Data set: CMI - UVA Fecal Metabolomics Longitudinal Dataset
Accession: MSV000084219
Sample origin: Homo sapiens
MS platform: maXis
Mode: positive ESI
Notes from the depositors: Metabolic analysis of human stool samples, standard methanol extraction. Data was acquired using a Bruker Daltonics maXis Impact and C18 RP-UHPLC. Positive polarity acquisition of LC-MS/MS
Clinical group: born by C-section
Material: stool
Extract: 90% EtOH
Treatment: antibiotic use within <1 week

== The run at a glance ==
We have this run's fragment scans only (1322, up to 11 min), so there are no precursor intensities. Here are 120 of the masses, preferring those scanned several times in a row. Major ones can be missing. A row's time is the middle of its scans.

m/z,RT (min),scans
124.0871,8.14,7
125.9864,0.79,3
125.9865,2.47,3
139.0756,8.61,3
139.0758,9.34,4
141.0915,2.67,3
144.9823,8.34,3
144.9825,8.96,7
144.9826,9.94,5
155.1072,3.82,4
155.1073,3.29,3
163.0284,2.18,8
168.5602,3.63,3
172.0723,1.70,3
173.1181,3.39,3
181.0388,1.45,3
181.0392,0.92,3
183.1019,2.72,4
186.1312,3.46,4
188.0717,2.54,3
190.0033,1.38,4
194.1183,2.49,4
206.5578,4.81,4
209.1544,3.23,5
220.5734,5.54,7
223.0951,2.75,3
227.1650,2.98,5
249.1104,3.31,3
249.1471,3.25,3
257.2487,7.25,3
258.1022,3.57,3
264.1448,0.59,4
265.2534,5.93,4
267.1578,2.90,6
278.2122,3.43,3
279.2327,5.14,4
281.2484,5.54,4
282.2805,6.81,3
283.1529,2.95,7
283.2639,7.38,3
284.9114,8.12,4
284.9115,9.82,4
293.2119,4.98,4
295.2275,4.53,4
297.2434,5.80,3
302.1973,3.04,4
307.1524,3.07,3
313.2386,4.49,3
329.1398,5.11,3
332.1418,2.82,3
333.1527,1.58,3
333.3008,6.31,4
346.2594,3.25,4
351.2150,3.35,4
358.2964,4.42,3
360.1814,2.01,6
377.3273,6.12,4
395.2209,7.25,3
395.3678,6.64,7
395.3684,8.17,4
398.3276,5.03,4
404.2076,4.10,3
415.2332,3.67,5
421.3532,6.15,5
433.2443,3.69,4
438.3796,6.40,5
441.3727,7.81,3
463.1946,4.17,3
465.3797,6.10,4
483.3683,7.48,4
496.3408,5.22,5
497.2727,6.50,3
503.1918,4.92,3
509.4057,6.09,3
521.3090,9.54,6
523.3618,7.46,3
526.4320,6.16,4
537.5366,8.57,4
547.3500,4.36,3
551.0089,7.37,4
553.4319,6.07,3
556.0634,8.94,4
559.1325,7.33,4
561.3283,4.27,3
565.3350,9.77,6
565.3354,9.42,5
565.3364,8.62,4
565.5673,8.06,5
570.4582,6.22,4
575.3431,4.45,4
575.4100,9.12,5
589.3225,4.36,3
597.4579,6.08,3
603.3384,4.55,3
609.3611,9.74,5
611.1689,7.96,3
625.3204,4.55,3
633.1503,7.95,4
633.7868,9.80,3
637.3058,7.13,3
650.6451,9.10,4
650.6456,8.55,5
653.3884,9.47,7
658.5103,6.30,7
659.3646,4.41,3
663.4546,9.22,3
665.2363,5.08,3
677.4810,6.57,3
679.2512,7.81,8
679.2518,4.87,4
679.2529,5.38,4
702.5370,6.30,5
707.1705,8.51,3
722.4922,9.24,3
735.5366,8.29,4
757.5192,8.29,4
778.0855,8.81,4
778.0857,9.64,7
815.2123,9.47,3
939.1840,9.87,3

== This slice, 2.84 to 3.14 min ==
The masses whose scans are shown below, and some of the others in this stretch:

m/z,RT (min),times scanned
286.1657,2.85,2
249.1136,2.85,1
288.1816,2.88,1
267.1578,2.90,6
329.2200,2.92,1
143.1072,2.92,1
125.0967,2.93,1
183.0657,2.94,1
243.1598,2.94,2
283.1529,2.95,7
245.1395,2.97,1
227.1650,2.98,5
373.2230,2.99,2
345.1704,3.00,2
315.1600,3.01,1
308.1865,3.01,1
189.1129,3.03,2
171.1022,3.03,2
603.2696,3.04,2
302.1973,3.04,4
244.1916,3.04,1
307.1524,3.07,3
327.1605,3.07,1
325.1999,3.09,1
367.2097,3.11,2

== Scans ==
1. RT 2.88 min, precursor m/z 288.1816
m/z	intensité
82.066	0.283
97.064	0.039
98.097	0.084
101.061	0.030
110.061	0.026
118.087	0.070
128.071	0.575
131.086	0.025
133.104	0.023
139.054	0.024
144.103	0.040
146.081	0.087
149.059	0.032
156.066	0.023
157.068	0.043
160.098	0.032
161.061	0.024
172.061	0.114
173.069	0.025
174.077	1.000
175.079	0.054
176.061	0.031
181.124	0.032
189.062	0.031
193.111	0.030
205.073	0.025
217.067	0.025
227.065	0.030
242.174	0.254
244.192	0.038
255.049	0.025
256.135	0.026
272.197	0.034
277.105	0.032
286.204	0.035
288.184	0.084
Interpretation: Assigned ions: 174.077 C7H12NO4+, 128.071 C6H10NO2+, 82.066 C5H8N+. C14H26NO5+; most likely C14H25NO5 as [M+H]+. No structure assigned. Confidence 0.95. Class: Carboxylic acids and derivatives.

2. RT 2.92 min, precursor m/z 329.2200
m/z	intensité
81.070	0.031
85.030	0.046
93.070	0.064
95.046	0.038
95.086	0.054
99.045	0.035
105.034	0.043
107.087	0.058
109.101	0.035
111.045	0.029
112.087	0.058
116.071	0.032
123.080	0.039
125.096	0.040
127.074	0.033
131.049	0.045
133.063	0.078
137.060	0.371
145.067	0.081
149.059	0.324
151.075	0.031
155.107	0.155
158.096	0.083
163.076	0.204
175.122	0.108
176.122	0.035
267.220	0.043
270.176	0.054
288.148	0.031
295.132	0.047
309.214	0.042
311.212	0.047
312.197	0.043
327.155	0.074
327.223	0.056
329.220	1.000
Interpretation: C15H29N4O4+; most likely C15H28N4O4 as [M+H]+. No structure assigned. Confidence 0.84.

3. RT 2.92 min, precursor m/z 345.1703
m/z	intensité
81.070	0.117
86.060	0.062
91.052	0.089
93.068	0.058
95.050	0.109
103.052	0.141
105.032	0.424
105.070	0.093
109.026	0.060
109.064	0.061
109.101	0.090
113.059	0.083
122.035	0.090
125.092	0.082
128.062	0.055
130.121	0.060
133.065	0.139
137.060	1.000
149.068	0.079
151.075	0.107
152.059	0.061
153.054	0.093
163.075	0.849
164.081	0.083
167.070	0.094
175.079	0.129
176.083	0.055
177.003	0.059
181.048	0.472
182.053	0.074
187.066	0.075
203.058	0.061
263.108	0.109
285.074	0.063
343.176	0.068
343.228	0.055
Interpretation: C20H25O5+; most likely C20H24O5 as [M+H]+. No structure assigned. Confidence 0.84.
Structure candidates, most likely first:
3,4-Divanillyltetrahydrofuran, COc1cc(CC2COCC2Cc2ccc(O)c(OC)c2)ccc1O as [M+H]+, p=0.07
Secoisolariciresinol, COc1cc(CC(CO)C(CO)Cc2ccc(O)c(OC)c2)ccc1O as [M+H-H2O]+, p=0.05
other, p=0.88

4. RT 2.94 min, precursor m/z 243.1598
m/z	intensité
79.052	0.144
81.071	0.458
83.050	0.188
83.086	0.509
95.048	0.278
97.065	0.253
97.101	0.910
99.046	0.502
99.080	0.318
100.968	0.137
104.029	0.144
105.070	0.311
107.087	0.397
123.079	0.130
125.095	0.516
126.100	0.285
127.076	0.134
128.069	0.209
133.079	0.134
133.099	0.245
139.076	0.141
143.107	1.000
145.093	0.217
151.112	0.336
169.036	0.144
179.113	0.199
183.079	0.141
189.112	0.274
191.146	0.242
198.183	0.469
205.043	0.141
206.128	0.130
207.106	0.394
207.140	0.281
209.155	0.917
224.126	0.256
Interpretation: Ion formula probably C13H23O4+.

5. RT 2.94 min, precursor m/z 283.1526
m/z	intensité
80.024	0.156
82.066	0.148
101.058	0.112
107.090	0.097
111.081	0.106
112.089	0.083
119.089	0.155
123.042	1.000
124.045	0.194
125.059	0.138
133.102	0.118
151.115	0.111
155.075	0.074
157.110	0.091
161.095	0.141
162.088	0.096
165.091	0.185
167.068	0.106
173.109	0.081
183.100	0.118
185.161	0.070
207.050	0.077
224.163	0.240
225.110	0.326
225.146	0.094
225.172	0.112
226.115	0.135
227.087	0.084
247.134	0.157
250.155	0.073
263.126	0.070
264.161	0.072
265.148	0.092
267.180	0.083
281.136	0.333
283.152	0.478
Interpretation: Ion formula probably C15H23O5+. This scan alone may not settle the call. Some main peaks are unassigned, so the spectrum may be mixed.

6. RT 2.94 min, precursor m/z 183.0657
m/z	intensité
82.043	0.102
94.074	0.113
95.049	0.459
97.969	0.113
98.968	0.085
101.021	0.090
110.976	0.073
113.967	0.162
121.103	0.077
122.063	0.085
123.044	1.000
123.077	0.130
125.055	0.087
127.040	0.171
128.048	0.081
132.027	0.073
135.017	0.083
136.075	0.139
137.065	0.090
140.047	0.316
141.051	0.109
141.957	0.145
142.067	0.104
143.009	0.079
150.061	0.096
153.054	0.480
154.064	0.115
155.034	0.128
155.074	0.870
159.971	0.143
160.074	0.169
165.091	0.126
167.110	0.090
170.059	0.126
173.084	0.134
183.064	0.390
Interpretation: Tentatively Syringaldehyde, COc1cc(C=O)cc(OC)c1O or a related isomer (C9H10O4, [M+H]+).

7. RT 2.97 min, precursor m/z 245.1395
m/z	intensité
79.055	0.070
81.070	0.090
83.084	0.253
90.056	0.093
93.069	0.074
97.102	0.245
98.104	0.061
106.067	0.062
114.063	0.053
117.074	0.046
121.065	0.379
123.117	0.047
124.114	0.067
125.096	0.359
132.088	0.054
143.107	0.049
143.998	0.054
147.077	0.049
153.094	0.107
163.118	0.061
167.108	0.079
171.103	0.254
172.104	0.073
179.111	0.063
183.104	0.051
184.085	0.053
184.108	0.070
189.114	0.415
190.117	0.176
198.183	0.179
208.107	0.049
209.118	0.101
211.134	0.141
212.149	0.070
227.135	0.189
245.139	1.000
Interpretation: Composition C12H21O5+; not identified further. This scan alone may not settle the call.

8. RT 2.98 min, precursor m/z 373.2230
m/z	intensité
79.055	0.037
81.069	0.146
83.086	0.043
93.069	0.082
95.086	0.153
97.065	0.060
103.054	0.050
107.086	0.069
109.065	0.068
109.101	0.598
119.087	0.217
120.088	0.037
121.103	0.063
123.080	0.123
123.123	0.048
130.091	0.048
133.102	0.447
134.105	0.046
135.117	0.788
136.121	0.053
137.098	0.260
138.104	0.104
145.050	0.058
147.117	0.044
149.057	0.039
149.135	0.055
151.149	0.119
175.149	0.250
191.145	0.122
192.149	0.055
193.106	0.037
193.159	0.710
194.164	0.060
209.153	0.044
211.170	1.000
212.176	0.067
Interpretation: C19H33O7+; most likely C19H32O7 as [M+H]+. No structure assigned. Confidence 0.95.
Structure candidates for C19H32O7 [M+H]+, most likely first:
CC1=CC(=O)CC(C)(C)C1CCC(C)OC1OC(CO)C(O)C(O)C1O, p=0.12
other, p=0.88

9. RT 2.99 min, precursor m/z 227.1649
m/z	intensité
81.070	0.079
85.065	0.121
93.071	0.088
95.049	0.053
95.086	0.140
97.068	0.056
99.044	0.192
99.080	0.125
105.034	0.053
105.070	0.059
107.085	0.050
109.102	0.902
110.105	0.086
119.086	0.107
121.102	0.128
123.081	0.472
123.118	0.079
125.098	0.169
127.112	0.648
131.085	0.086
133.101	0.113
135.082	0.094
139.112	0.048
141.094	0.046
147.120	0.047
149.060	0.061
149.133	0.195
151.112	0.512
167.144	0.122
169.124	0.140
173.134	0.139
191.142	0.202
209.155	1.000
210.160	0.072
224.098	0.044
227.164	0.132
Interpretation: Composition C13H23O3+; not identified further. Possibly formed in the source. Confidence 1.00.

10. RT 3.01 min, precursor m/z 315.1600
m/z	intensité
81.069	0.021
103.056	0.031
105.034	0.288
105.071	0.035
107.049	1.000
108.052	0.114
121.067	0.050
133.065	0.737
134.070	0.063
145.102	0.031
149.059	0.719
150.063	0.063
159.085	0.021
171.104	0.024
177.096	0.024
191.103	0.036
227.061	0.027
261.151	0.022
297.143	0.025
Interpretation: Fragment formulas: 149.059 C9H9O2+, 133.065 C9H9O+, 107.049 C7H7O+. [M+H]+ of C19H22O4; probably Platyphyllonol, O=C(CCc1ccc(O)cc1)CC(O)CCc1ccc(O)cc1 or a near isomer. Confidence 0.83. Class: Diarylheptanoids.
Structure candidates for C19H22O4 [M+H]+, most likely first:
Platyphyllonol, O=C(CCc1ccc(O)cc1)CC(O)CCc1ccc(O)cc1, p=0.36
other, p=0.64

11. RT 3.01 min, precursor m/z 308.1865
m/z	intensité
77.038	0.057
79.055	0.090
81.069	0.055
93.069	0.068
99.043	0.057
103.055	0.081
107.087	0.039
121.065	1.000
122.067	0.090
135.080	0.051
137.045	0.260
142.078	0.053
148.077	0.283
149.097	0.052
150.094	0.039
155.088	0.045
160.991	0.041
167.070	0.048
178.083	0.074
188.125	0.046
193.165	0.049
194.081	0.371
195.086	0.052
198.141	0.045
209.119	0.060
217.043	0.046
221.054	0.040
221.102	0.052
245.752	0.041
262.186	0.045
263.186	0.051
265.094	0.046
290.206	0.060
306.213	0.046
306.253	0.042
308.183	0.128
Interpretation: Assigned product ions: 194.081 C10H12NO3+, 121.065 C8H9O+, 79.055 C6H7+. C17H26NO4+; most likely C17H25NO4 as [M+H]+. No structure assigned. Confidence 0.90. Class: Carboxylic acids and derivatives.
Structure candidates for C17H25NO4 [M+H]+, most likely first:
CCCCCC(=O)CC(NCCc1ccc(O)cc1)C(=O)O (in silico), p=0.17
other, p=0.83

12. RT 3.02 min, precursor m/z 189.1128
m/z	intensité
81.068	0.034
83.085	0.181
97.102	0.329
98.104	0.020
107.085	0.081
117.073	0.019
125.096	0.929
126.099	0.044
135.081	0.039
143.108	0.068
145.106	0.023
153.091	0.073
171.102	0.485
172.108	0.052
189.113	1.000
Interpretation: [M+H]+ of Azelaic acid (C9H16O4); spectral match. O=C(O)CCCCCCCC(=O)O

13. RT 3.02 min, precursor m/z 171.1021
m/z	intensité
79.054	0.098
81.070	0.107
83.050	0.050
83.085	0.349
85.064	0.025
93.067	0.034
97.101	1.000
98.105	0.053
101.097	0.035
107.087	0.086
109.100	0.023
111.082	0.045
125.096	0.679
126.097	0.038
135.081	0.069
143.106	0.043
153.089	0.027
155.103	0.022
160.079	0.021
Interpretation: Comes out with scan 12, and together they fit one molecule, C9H16O4, as [M+H]+ there and [M+H-H2O]+ here. That would make the ion C9H15O3+.

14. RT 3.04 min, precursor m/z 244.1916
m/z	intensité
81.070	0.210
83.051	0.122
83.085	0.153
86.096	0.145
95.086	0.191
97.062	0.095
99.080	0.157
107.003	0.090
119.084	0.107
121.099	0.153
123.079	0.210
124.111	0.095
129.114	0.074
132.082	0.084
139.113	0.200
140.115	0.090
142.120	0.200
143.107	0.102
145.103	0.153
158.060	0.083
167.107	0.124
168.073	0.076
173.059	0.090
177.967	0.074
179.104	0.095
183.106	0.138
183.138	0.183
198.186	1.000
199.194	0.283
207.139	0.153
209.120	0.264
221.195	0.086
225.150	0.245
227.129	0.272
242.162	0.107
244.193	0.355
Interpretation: Composition C13H26NO3+; not identified further.

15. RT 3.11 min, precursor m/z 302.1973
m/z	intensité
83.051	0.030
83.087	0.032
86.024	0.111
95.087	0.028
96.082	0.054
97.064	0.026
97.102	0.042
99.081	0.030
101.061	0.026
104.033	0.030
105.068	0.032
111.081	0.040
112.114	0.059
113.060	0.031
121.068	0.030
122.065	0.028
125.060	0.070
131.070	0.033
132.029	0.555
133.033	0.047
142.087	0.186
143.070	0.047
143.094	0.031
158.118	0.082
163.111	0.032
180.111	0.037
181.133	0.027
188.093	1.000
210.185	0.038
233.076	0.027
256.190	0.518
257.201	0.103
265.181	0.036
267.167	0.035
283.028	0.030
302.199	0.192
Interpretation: C15H28NO5+; most likely C15H27NO5 as [M+H]+. No structure assigned. Confidence 0.94.

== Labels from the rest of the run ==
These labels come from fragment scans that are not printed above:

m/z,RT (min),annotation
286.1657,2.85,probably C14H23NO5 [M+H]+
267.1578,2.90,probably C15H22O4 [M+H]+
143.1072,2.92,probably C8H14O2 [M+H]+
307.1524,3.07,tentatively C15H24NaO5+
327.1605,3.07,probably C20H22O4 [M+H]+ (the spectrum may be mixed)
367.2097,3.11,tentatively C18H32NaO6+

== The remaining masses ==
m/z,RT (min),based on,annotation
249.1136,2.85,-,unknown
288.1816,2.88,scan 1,probably C14H25NO5 [M+H]+
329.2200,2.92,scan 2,probably C15H28N4O4 [M+H]+
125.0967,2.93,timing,probably [M+H-H2O]+ of the molecule that gives 143.1072 (C8H14O2)
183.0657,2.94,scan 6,"tentatively Syringaldehyde or an isomer, C9H10O4 [M+H]+"
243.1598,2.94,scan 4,tentatively C13H23O4+
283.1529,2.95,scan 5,tentatively C15H23O5+ (the spectrum may be mixed)
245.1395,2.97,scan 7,probably C12H21O5+
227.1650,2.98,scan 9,C13H23O3+
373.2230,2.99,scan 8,probably C19H32O7 [M+H]+
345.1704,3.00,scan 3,probably C20H24O5 [M+H]+
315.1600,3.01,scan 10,"likely Platyphyllonol or an isomer, C19H22O4 [M+H]+"
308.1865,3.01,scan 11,probably C17H25NO4 [M+H]+
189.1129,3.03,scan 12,"putatively Azelaic acid, C9H16O4 [M+H]+"
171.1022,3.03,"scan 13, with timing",probably [M+H-H2O]+ of the molecule that gives 189.1129 (putatively Azelaic acid)
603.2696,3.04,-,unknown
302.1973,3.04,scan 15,probably C15H27NO5 [M+H]+
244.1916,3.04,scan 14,probably C13H26NO3+
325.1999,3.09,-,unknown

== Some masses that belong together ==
- At 2.92 min, 2 masses probably come from one molecule, C8H14O2: 143.1072 [M+H]+ and 125.0967 [M+H-H2O]+.
- At 3.03 min, 2 masses probably come from one molecule, putatively Azelaic acid (C9H16O4): 189.1129 [M+H]+ and 171.1022 [M+H-H2O]+.